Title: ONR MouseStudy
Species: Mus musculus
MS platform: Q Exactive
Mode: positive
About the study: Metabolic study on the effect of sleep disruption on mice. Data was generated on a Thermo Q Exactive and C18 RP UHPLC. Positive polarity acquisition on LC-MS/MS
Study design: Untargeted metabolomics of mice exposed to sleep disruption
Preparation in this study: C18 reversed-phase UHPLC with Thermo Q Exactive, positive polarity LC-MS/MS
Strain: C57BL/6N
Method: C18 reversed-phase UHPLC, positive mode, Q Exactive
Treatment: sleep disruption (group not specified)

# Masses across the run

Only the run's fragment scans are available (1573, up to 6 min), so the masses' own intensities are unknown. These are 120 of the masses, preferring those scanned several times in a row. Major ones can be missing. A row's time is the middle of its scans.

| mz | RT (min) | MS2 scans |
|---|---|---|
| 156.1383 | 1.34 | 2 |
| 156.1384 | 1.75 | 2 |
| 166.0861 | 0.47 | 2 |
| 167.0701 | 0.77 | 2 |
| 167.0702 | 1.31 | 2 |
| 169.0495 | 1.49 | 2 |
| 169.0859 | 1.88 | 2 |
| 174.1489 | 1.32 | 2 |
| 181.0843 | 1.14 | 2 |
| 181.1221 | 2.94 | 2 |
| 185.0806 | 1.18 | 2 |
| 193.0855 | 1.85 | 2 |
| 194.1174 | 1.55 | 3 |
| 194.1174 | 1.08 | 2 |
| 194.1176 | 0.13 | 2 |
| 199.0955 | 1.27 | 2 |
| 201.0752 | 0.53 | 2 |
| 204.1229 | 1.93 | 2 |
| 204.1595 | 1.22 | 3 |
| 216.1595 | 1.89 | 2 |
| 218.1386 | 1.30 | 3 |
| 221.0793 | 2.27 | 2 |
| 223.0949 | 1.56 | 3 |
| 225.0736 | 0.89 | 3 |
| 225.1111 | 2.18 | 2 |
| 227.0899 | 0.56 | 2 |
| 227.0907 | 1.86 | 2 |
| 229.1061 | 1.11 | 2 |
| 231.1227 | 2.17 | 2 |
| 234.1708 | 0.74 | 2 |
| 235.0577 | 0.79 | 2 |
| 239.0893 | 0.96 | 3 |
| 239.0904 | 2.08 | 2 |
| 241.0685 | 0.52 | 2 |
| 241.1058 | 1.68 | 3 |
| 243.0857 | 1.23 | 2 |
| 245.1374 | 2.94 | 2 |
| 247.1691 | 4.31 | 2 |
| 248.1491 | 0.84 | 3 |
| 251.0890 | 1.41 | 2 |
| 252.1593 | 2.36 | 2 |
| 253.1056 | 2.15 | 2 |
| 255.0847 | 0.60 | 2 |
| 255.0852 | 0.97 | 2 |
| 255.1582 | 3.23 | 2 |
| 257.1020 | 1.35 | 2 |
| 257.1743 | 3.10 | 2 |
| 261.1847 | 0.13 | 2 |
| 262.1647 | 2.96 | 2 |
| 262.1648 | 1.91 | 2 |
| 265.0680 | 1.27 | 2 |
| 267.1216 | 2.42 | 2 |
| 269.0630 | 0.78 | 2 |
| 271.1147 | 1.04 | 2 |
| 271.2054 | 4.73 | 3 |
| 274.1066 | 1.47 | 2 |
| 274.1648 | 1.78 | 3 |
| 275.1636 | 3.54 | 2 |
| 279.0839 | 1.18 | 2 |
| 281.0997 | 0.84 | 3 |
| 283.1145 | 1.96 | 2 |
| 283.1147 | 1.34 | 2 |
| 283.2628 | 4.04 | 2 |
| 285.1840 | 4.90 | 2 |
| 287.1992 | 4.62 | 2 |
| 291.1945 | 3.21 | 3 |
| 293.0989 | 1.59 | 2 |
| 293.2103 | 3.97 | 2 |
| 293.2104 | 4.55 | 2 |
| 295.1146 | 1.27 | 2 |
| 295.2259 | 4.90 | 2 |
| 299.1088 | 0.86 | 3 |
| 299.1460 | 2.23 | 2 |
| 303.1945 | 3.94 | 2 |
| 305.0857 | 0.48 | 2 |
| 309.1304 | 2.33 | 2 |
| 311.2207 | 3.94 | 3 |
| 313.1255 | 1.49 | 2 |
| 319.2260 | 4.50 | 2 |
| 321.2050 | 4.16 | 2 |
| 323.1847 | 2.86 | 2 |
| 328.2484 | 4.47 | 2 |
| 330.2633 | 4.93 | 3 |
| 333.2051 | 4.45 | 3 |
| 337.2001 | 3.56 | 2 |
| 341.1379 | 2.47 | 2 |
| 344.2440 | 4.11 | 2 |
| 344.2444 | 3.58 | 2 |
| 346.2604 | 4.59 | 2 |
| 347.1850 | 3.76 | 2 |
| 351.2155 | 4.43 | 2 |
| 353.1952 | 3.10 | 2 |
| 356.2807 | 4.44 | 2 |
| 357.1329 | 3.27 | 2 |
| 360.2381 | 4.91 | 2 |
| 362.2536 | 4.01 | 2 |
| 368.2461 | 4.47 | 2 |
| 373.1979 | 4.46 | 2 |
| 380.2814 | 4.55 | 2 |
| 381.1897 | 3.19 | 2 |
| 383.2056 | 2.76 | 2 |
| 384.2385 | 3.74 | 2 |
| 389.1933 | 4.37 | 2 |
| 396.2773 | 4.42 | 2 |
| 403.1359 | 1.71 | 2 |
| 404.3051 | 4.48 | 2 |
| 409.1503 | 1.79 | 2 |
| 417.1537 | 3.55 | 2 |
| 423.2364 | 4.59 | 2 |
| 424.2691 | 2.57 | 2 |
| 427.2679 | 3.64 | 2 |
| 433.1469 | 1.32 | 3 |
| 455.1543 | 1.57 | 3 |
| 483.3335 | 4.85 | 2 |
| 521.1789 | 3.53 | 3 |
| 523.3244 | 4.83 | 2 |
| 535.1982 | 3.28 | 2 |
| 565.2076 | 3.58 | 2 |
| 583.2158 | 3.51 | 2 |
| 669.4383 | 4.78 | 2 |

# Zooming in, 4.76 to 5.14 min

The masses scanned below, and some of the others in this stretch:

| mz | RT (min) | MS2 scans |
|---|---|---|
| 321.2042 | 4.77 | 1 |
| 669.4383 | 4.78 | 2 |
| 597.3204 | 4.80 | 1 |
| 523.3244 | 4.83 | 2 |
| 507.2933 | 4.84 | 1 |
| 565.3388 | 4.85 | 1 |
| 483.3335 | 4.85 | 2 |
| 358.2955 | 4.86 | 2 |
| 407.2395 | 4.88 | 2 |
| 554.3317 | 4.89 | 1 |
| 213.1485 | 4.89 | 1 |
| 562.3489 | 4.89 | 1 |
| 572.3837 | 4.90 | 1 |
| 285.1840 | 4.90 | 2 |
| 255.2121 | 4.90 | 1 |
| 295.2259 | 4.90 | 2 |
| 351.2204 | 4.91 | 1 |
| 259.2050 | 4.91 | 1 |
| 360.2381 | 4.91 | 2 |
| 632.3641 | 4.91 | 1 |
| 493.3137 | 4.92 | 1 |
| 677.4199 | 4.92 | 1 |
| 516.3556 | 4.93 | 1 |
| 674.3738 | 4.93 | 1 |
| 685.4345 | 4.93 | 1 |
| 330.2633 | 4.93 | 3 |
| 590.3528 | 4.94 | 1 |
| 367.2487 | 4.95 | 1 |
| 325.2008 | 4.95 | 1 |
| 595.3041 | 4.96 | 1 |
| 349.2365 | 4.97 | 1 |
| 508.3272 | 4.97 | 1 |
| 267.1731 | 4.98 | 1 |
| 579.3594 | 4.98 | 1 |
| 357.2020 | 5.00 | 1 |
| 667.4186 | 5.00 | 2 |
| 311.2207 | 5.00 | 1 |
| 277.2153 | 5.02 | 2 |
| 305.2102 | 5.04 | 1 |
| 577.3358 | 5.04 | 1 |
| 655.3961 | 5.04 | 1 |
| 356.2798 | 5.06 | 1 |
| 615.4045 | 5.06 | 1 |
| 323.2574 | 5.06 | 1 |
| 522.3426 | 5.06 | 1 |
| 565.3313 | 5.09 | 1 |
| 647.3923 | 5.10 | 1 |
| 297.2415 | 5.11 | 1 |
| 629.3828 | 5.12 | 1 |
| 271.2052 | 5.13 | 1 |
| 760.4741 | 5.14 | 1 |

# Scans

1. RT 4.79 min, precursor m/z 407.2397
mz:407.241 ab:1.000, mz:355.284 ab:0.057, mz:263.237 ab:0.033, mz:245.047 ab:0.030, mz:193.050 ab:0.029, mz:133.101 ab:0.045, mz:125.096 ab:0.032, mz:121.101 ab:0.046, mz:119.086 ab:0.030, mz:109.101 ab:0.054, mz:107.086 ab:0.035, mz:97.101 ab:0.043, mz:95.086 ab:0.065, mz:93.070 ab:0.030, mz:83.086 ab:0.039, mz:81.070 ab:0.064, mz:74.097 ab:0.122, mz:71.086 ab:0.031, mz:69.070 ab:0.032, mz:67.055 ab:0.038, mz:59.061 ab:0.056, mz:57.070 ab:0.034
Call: Low-mass fragments fit 119.086 C9H11+, 109.101 C8H13+, 107.086 C8H11+, 97.101 C7H13+, 95.086 C7H11+, 93.070 C7H9+, 83.086 C6H11+, 81.070 C6H9+, 74.097 C4H12N+, 71.086 C5H11+, 69.070 C5H9+, 67.055 C5H7+, 59.061 C2H7N2+, 57.070 C4H9+.

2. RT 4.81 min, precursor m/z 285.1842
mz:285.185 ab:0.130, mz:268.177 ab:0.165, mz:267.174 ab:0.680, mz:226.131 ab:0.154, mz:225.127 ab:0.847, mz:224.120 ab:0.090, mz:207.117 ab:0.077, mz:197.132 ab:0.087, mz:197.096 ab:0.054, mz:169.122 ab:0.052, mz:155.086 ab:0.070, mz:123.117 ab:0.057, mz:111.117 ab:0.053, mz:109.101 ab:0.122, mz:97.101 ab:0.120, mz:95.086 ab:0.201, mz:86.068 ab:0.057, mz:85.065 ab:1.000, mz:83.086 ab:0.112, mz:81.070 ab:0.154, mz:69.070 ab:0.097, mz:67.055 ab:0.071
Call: Composition C19H25O2+; not identified further. Possibly formed in the source.
Peaks: 67.055 C5H7+; 69.070 C5H9+; 81.070 C6H9+; 83.086 C6H11+; 85.065 C5H9O+; 95.086 C7H11+ loss of C12H14O2; 97.101 C7H13+ loss of C12H12O2; 109.101 C8H13+ loss of C11H12O2; 111.117 C8H15+ loss of C11H10O2; 123.117 C9H15+ loss of C10H10O2; 155.086 C12H11+ loss of C7H14O2; 169.122 C10H17O2+ loss of C9H8; 197.096 C14H13O+ loss of C5H12O; 197.132 C15H17+ loss of C4H8O2; 207.117 C16H15+; 225.127 C16H17O+ loss of C3H8O; 267.174 C19H23O+ loss of H2O; 285.185 precursor

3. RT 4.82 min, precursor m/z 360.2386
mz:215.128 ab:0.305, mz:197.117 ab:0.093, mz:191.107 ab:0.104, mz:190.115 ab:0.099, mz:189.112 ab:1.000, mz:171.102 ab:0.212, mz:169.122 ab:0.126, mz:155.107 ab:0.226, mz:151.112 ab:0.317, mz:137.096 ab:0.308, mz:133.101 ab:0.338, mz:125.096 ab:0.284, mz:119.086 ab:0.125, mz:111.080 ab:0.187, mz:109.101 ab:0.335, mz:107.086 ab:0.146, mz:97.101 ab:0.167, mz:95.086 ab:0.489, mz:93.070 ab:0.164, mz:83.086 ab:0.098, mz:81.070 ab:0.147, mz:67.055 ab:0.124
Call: Likely formula C18H30O6 ([M+NH4]+, ion C18H34NO6+).
Peaks: 67.055 C5H7+; 81.070 C6H9+; 83.086 C6H11+; 93.070 C7H9+; 95.086 C7H11+; 97.101 C7H13+; 107.086 C8H11+; 109.101 C8H13+; 111.080 C7H11O+; 119.086 C9H11+; 125.096 C8H13O+; 137.096 C9H13O+; 151.112 C10H15O+; 155.107 C9H15O2+; 169.122 C10H17O2+ loss of C8H17NO4; 171.102 C9H15O3+ loss of C9H19NO3; 189.112 C9H17O4+ loss of C9H17NO2; 191.107 C12H15O2+; 197.117 C11H17O3+ loss of C7H17NO3; 215.128 C11H19O4+ loss of C7H15NO2

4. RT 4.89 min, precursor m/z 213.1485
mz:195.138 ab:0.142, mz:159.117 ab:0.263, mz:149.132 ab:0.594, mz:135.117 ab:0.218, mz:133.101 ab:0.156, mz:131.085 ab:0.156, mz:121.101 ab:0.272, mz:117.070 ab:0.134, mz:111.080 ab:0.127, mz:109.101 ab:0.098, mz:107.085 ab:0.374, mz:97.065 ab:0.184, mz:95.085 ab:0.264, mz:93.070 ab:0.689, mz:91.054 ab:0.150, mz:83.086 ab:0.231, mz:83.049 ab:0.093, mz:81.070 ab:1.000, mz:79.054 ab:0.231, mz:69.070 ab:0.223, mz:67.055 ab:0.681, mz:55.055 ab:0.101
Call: Composition C12H21O3+; not identified further.
Peaks: 55.055 C4H7+ loss of C8H14O3; 67.055 C5H7+ loss of C7H14O3; 69.070 C5H9+ loss of C7H12O3; 79.054 C6H7+ loss of C6H14O3; 81.070 C6H9+ loss of C6H12O3; 83.049 C5H7O+ loss of C7H14O2; 83.086 C6H11+ loss of C6H10O3; 91.054 C7H7+; 93.070 C7H9+ loss of C5H12O3; 95.085 C7H11+ loss of C5H10O3; 97.065 C6H9O+ loss of C6H12O2; 107.085 C8H11+ loss of C4H10O3; 109.101 C8H13+ loss of C4H8O3; 111.080 C7H11O+ loss of C5H10O2; 117.070 C9H9+; 131.085 C10H11+; 135.117 C10H15+ loss of C2H6O3; 149.132 C11H17+ loss of CH2O2 + H2O; 159.117 C12H15+ loss of 3 H2O; 195.138 C12H19O2+ loss of H2O

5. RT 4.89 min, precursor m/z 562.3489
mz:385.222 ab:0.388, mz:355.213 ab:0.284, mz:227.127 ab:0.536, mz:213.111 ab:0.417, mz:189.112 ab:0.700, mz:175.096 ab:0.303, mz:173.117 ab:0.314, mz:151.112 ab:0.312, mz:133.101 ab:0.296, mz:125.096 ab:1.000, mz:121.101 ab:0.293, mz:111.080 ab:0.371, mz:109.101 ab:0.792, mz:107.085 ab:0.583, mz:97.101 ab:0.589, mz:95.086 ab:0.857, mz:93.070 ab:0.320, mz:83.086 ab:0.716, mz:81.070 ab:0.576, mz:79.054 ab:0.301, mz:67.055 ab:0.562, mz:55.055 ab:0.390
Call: Low-mass fragments fit 109.101 C8H13+, 107.085 C8H11+, 97.101 C7H13+, 95.086 C7H11+, 93.070 C7H9+, 83.086 C6H11+, 81.070 C6H9+, 79.054 C6H7+, 67.055 C5H7+, 55.055 C4H7+. Formula candidates: C28H53NO8P+, score 0.25.

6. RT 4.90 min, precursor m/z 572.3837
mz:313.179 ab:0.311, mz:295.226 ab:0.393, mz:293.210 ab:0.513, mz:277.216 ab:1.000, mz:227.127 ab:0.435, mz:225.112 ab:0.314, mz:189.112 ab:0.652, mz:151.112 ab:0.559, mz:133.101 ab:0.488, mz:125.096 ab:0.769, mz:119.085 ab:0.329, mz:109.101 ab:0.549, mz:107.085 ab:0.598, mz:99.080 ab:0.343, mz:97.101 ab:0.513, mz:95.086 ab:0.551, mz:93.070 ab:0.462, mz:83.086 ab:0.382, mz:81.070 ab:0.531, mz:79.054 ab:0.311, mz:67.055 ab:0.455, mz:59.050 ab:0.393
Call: Low-mass fragments fit 119.085 C9H11+, 109.101 C8H13+, 107.085 C8H11+, 97.101 C7H13+, 95.086 C7H11+, 93.070 C7H9+, 83.086 C6H11+, 81.070 C6H9+, 79.054 C6H7+, 67.055 C5H7+, 59.050 C3H7O+. Formula candidates: C34H55NO4P+, score 0.12.

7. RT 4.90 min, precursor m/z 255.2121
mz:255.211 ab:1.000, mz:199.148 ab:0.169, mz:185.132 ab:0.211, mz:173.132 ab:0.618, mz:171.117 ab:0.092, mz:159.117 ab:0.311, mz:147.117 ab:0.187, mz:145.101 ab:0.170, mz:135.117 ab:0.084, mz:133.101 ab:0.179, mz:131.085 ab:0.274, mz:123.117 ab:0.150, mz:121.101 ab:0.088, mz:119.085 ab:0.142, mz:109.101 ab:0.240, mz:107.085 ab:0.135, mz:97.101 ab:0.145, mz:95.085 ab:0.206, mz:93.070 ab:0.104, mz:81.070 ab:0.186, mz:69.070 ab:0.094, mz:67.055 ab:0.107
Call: Composition C19H27+; not identified further.
Peaks: 67.055 C5H7+ loss of C14H20; 69.070 C5H9+ loss of C14H18; 81.070 C6H9+ loss of C13H18; 93.070 C7H9+ loss of C12H18; 95.085 C7H11+ loss of C12H16; 97.101 C7H13+ loss of C12H14; 107.085 C8H11+ loss of C11H16; 109.101 C8H13+ loss of C11H14; 119.085 C9H11+ loss of C10H16; 123.117 C9H15+ loss of C10H12; 131.085 C10H11+ loss of C9H16; 135.117 C10H15+ loss of C9H12; 145.101 C11H13+ loss of C8H14; 147.117 C11H15+ loss of C8H12; 159.117 C12H15+ loss of C7H12; 171.117 C13H15+ loss of C6H12; 173.132 C13H17+ loss of C6H10; 185.132 C14H17+ loss of C5H10; 199.148 C15H19+ loss of C4H8; 255.211 precursor

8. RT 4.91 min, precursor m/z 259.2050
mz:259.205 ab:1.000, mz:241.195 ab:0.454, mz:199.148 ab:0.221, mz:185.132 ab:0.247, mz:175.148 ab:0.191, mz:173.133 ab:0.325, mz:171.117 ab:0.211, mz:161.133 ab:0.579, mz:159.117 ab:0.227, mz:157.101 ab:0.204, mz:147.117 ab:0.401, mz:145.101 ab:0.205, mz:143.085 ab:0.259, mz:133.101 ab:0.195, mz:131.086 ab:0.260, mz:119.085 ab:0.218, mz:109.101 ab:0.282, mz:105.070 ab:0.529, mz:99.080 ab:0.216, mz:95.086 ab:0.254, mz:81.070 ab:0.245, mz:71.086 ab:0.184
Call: Composition C18H27O+; not identified further. Class: Fatty Acyls.
Peaks: 71.086 C5H11+ loss of C13H16O; 81.070 C6H9+ loss of C12H18O; 95.086 C7H11+ loss of C11H16O; 99.080 C6H11O+ loss of C12H16; 105.070 C8H9+ loss of C10H18O; 109.101 C8H13+ loss of C10H14O; 119.085 C9H11+ loss of C9H16O; 131.086 C10H11+ loss of C8H16O; 143.085 C11H11+ loss of C7H16O; 145.101 C11H13+ loss of C7H14O; 147.117 C11H15+ loss of C7H12O; 157.101 C12H13+ loss of C6H14O; 159.117 C12H15+ loss of C6H12O; 161.133 C12H17+ loss of C6H10O; 171.117 C13H15+ loss of C5H12O; 173.133 C13H17+ loss of C5H10O; 175.148 C13H19+ loss of C5H8O; 185.132 C14H17+ loss of C4H10O; 199.148 C15H19+ loss of C3H8O; 241.195 C18H25+ loss of H2O; 259.205 precursor

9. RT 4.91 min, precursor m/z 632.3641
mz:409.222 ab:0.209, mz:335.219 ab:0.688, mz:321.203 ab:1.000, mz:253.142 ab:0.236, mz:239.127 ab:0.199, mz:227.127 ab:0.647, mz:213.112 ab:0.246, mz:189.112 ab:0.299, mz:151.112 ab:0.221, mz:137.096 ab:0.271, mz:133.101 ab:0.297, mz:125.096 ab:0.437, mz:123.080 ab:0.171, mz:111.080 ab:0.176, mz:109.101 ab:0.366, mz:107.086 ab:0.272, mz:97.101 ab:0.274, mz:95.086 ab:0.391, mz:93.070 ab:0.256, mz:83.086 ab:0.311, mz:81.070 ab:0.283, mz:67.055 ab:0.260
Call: Best ion formula, uncertain: C31H54NO12+.
Peaks: 67.055 C5H7+; 81.070 C6H9+; 83.086 C6H11+; 93.070 C7H9+; 95.086 C7H11+; 97.101 C7H13+; 107.086 C8H11+; 109.101 C8H13+; 111.080 C7H11O+; 123.080 C8H11O+; 125.096 C8H13O+; 137.096 C9H13O+; 151.112 C10H15O+; 189.112 C9H17O4+; 213.112 C11H17O4+; 227.127 C12H19O4+; 239.127 C13H19O4+; 253.142 C14H21O4+; 335.219 C20H31O4+; 409.222 C22H33O7+

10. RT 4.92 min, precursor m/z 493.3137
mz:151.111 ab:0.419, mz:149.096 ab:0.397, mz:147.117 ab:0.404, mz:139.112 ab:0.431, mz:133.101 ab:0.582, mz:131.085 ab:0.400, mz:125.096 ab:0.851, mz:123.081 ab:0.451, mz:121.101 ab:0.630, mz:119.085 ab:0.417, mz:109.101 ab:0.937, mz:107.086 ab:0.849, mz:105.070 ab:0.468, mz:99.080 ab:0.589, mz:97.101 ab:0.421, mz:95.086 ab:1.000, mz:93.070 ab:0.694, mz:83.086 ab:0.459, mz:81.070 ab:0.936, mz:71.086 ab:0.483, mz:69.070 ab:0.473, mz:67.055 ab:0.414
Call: Low-mass fragments fit 147.117 C11H15+, 131.085 C10H11+, 119.085 C9H11+, 109.101 C8H13+, 107.086 C8H11+, 105.070 C8H9+, 97.101 C7H13+, 95.086 C7H11+, 93.070 C7H9+, 83.086 C6H11+, 81.070 C6H9+, 71.086 C5H11+, 69.070 C5H9+, 67.055 C5H7+. Formula candidates: C28H45O7+, score 0.42.

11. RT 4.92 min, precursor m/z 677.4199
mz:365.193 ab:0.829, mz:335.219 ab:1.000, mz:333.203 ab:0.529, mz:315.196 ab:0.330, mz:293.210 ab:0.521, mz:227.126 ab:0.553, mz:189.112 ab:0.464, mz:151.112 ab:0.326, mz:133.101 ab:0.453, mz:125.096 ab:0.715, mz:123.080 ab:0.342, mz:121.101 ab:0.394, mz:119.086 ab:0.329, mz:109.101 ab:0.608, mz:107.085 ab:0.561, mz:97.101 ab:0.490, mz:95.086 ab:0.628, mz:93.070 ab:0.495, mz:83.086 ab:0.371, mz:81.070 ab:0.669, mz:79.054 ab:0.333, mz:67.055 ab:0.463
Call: Low-mass fragments fit 119.086 C9H11+, 109.101 C8H13+, 107.085 C8H11+, 97.101 C7H13+, 95.086 C7H11+, 93.070 C7H9+, 83.086 C6H11+, 81.070 C6H9+, 79.054 C6H7+, 67.055 C5H7+.

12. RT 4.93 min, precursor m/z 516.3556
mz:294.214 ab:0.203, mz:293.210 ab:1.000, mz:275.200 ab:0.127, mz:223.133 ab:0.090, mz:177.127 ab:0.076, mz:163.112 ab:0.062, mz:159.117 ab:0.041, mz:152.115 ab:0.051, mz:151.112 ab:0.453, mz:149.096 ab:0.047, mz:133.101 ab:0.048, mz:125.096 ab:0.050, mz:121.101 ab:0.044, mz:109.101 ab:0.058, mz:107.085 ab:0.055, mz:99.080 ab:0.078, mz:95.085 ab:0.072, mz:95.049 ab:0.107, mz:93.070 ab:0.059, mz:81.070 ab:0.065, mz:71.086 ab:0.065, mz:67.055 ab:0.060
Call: Low-mass fragments fit 109.101 C8H13+, 107.085 C8H11+, 95.085 C7H11+, 93.070 C7H9+, 81.070 C6H9+, 71.086 C5H11+, 67.055 C5H7+.

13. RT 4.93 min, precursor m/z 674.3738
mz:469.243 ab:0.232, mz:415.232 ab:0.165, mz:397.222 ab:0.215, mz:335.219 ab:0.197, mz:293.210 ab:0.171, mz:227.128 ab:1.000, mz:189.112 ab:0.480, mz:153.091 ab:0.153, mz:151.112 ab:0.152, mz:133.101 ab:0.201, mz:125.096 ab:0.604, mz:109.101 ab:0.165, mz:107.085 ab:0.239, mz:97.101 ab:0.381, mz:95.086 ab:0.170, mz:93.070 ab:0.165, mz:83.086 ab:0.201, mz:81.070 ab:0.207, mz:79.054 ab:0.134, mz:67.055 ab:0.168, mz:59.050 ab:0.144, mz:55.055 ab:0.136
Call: Low-mass fragments fit 109.101 C8H13+, 107.085 C8H11+, 97.101 C7H13+, 95.086 C7H11+, 93.070 C7H9+, 83.086 C6H11+, 81.070 C6H9+, 79.054 C6H7+, 67.055 C5H7+, 59.050 C3H7O+, 55.055 C4H7+. Formula candidates: C33H56NO13+, score 0.19.

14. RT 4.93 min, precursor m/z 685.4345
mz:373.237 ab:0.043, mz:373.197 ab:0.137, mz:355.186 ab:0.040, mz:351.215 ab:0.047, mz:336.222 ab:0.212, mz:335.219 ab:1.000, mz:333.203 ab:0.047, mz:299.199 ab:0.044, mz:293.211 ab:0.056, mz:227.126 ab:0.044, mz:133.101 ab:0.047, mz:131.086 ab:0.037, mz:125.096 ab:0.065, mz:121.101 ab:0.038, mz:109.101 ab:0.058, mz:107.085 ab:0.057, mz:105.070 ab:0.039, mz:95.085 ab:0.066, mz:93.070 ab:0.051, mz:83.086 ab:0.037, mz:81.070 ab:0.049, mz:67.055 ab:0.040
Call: Low-mass fragments fit 109.101 C8H13+, 107.085 C8H11+, 95.085 C7H11+, 93.070 C7H9+.

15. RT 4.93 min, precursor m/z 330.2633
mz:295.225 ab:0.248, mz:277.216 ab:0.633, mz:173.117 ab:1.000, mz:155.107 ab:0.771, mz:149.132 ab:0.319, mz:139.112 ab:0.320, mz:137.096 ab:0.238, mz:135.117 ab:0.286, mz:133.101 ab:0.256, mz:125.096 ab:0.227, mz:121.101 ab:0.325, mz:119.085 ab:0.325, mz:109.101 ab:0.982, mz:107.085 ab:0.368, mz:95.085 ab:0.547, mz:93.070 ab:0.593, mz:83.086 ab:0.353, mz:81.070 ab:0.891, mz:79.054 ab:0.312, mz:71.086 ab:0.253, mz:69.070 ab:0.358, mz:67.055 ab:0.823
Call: Likely formula C18H32O4 ([M+NH4]+, ion C18H36NO4+).
Peaks: 67.055 C5H7+; 69.070 C5H9+; 71.086 C5H11+; 79.054 C6H7+; 81.070 C6H9+; 83.086 C6H11+; 93.070 C7H9+; 95.085 C7H11+; 107.085 C8H11+; 109.101 C8H13+; 119.085 C9H11+; 125.096 C8H13O+; 135.117 C10H15+; 137.096 C9H13O+; 139.112 C9H15O+ loss of C9H21NO3; 149.132 C11H17+; 155.107 C9H15O2+ loss of C9H21NO2; 173.117 C9H17O3+ loss of C9H19NO; 277.216 C18H29O2+ loss of 2 H2O + NH3; 295.225 C18H31O3+ loss of H2O + NH3

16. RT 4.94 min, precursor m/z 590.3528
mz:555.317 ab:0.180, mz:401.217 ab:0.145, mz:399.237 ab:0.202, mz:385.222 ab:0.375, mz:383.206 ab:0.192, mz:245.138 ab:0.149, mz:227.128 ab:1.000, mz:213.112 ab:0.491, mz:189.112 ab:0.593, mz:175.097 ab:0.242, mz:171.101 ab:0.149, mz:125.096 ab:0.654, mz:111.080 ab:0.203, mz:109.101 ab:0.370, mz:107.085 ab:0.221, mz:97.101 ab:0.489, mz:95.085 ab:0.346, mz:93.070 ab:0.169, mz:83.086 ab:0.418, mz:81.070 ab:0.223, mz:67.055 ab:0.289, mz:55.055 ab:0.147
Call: Neutral losses: H2O + NH3 to 555.317. Low-mass fragments fit 109.101 C8H13+, 107.085 C8H11+, 97.101 C7H13+, 95.085 C7H11+, 93.070 C7H9+, 83.086 C6H11+, 81.070 C6H9+, 67.055 C5H7+, 55.055 C4H7+. Formula candidates: C29H52NO11+, score 0.20.

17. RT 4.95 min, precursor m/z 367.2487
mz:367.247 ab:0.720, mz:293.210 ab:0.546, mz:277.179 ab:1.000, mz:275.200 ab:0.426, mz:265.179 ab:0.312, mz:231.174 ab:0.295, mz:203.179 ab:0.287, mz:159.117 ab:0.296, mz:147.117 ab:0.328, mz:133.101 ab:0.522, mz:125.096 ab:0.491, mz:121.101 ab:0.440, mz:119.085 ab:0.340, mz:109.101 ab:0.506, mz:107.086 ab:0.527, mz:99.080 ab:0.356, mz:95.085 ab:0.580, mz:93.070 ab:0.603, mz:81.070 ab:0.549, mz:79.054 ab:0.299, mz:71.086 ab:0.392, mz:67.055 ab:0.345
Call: Best ion formula, uncertain: C21H35O5+.
Peaks: 67.055 C5H7+; 71.086 C5H11+; 79.054 C6H7+; 81.070 C6H9+; 93.070 C7H9+; 95.085 C7H11+; 99.080 C6H11O+; 107.086 C8H11+; 109.101 C8H13+; 119.085 C9H11+; 125.096 C8H13O+; 147.117 C11H15+; 159.117 C12H15+; 203.179 C15H23+ loss of C6H12O5; 231.174 C16H23O+ loss of C5H12O4; 265.179 C16H25O3+ loss of C5H10O2; 275.200 C18H27O2+ loss of C3H8O3; 277.179 C17H25O3+ loss of C4H10O2; 293.210 C18H29O3+ loss of C3H6O2; 367.247 precursor

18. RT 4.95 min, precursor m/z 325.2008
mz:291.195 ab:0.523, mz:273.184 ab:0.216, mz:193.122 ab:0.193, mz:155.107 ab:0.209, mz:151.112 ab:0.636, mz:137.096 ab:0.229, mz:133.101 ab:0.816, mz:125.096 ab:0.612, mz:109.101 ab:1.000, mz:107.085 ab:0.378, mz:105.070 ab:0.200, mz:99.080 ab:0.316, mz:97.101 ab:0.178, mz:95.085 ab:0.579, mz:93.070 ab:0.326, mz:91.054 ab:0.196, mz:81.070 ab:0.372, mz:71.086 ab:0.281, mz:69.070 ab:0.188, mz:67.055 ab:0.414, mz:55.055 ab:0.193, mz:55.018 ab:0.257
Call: Likely formula C18H28O5 ([M+H]+, ion C18H29O5+).
Peaks: 55.018 C3H3O+; 55.055 C4H7+; 67.055 C5H7+; 69.070 C5H9+; 71.086 C5H11+; 81.070 C6H9+; 91.054 C7H7+; 93.070 C7H9+; 95.085 C7H11+; 97.101 C7H13+; 99.080 C6H11O+; 105.070 C8H9+; 107.085 C8H11+; 109.101 C8H13+; 125.096 C8H13O+; 137.096 C9H13O+ loss of C9H16O4; 151.112 C10H15O+ loss of C8H14O4; 155.107 C9H15O2+ loss of C9H14O3; 193.122 C12H17O2+ loss of C6H12O3

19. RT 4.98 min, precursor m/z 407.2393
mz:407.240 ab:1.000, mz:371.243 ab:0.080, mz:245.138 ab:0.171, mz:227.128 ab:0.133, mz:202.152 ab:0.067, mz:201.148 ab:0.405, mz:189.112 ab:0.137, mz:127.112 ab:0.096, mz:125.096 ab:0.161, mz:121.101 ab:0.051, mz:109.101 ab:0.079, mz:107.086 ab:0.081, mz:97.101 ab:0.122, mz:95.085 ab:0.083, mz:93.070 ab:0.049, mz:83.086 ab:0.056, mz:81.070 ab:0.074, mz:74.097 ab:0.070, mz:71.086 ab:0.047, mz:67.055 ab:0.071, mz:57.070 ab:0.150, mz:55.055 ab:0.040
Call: Likely formula C21H36O6 ([M+Na]+, ion C21H36NaO6+). A better scan would help confirm this.
Peaks: 55.055 C4H7+; 57.070 C4H9+; 67.055 C5H7+; 71.086 C5H11+; 81.070 C6H9+; 83.086 C6H11+; 93.070 C7H9+; 95.085 C7H11+; 97.101 C7H13+; 107.086 C8H11+; 109.101 C8H13+; 125.096 C8H13O+; 127.112 C8H15O+; 189.112 C9H17O4+; 201.148 C11H21O3+; 227.128 C12H19O4+ loss of C9H17NaO2; 245.138 C12H21O5+ loss of C9H15NaO; 407.240 precursor

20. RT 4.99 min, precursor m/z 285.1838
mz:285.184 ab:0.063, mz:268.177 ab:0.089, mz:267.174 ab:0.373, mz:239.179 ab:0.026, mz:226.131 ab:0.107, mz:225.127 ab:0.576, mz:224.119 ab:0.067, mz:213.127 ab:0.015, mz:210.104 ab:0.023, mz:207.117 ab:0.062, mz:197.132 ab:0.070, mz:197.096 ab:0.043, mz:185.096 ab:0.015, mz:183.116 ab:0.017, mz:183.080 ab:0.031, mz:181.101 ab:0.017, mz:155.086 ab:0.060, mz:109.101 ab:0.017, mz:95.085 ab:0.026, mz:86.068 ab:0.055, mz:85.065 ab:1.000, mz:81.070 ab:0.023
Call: Composition C19H25O2+; not identified further.
Peaks: 85.065 C5H9O+; 155.086 C12H11+ loss of C7H14O2; 197.096 C14H13O+ loss of C5H12O; 197.132 C15H17+ loss of C4H8O2; 207.117 C16H15+; 225.127 C16H17O+ loss of C3H8O; 267.174 C19H23O+ loss of H2O; 285.184 precursor

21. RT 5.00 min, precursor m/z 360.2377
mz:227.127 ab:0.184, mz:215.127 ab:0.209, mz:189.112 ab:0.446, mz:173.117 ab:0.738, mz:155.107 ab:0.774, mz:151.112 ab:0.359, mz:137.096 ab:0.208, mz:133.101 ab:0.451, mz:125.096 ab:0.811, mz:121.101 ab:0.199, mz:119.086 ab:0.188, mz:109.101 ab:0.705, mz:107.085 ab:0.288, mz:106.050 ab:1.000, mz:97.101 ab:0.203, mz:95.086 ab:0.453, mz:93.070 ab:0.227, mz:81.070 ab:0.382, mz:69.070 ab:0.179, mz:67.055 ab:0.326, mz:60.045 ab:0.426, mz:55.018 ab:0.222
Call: Best ion formula, uncertain: C18H34NO6+.
Peaks: 55.018 C3H3O+; 60.045 C2H6NO+; 67.055 C5H7+; 69.070 C5H9+; 81.070 C6H9+; 93.070 C7H9+; 95.086 C7H11+; 97.101 C7H13+; 106.050 C3H8NO3+; 107.085 C8H11+; 109.101 C8H13+; 119.086 C9H11+; 125.096 C8H13O+; 137.096 C9H13O+; 151.112 C10H15O+; 155.107 C9H15O2+; 173.117 C9H17O3+ loss of C9H17NO3; 189.112 C9H17O4+ loss of C9H17NO2; 215.127 C11H19O4+ loss of C7H15NO2; 227.127 C12H19O4+ loss of C6H15NO2

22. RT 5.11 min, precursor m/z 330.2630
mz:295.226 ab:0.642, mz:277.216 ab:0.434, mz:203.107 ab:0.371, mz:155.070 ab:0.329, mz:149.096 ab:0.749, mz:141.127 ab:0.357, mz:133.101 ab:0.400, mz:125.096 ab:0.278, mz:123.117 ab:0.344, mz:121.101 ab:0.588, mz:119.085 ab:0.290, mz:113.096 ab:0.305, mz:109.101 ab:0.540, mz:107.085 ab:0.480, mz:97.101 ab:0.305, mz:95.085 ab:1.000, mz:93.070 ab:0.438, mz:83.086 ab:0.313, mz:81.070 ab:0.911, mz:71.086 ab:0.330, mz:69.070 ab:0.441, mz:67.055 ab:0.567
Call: [M+NH4]+ of C18H32O4; a weak lead is CCCCCC1OC1CC1OC1CCCCCCCC(=O)O or something close to it.
Ranked candidates for C18H32O4 [M+NH4]+: CCCCCC1OC1CC1OC1CCCCCCCC(=O)O (41%); not listed (59%)
Peaks: 67.055 C5H7+; 69.070 C5H9+; 71.086 C5H11+; 81.070 C6H9+; 83.086 C6H11+; 93.070 C7H9+; 95.085 C7H11+; 97.101 C7H13+; 107.085 C8H11+; 109.101 C8H13+; 113.096 C7H13O+; 119.085 C9H11+; 123.117 C9H15+; 125.096 C8H13O+; 141.127 C9H17O+ loss of C9H19NO3; 149.096 C10H13O+; 155.070 C8H11O3+; 277.216 C18H29O2+ loss of 2 H2O + NH3; 295.226 C18H31O3+ loss of H2O + NH3

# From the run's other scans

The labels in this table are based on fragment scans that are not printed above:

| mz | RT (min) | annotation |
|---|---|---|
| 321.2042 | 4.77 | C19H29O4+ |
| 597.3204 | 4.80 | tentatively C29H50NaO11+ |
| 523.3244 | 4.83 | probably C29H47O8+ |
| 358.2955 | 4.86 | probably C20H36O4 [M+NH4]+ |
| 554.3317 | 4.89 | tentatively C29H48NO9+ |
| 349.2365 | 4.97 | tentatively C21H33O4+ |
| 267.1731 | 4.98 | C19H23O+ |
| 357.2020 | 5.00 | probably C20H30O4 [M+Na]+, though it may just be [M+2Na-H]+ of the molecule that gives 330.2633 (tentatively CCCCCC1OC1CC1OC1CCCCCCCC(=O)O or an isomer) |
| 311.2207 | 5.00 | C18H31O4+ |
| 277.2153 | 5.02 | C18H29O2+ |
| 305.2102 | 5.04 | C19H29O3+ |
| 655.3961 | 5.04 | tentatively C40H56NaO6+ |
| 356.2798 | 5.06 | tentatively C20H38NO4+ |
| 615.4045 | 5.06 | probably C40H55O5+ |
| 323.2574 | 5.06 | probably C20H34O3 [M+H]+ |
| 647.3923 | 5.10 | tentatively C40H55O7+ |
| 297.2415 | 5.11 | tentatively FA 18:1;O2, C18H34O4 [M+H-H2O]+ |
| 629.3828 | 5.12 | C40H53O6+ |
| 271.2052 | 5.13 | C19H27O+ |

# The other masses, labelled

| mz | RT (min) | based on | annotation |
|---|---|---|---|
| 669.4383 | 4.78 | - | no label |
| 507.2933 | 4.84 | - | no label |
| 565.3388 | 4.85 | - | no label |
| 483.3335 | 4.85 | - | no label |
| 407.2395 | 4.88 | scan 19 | probably C21H36O6 [M+Na]+ |
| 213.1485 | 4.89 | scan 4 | C12H21O3+ |
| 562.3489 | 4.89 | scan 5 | no label |
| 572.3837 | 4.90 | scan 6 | no label |
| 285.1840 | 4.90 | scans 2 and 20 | C19H25O2+ |
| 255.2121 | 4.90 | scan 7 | C19H27+ |
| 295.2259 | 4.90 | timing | probably [M+H-H2O]+ of the molecule that gives 330.2633 (tentatively CCCCCC1OC1CC1OC1CCCCCCCC(=O)O or an isomer) |
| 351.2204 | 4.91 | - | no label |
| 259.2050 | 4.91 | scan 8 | C18H27O+ |
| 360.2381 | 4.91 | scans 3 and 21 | probably C18H30O6 [M+NH4]+ |
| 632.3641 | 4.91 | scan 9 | tentatively C31H54NO12+ |
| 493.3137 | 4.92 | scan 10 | no label |
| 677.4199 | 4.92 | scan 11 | no label |
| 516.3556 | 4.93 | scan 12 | no label |
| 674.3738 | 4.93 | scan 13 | no label |
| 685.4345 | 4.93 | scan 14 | no label |
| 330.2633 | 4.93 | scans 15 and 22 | tentatively CCCCCC1OC1CC1OC1CCCCCCCC(=O)O or an isomer, C18H32O4 [M+NH4]+ |
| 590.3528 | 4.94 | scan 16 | no label |
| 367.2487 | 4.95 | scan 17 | tentatively C21H35O5+ |
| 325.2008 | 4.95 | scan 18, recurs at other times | probably C18H28O5 [M+H]+ (perhaps background, or a peak's tail) |
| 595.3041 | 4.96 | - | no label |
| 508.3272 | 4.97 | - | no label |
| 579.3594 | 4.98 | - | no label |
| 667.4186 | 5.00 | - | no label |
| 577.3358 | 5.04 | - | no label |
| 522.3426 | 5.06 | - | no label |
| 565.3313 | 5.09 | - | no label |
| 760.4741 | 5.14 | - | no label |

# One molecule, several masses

- At 4.93 min, 2 masses probably come from one molecule, tentatively CCCCCC1OC1CC1OC1CCCCCCCC(=O)O or an isomer (C18H32O4): 330.2633 [M+NH4]+ and 295.2259 [M+H-H2O]+.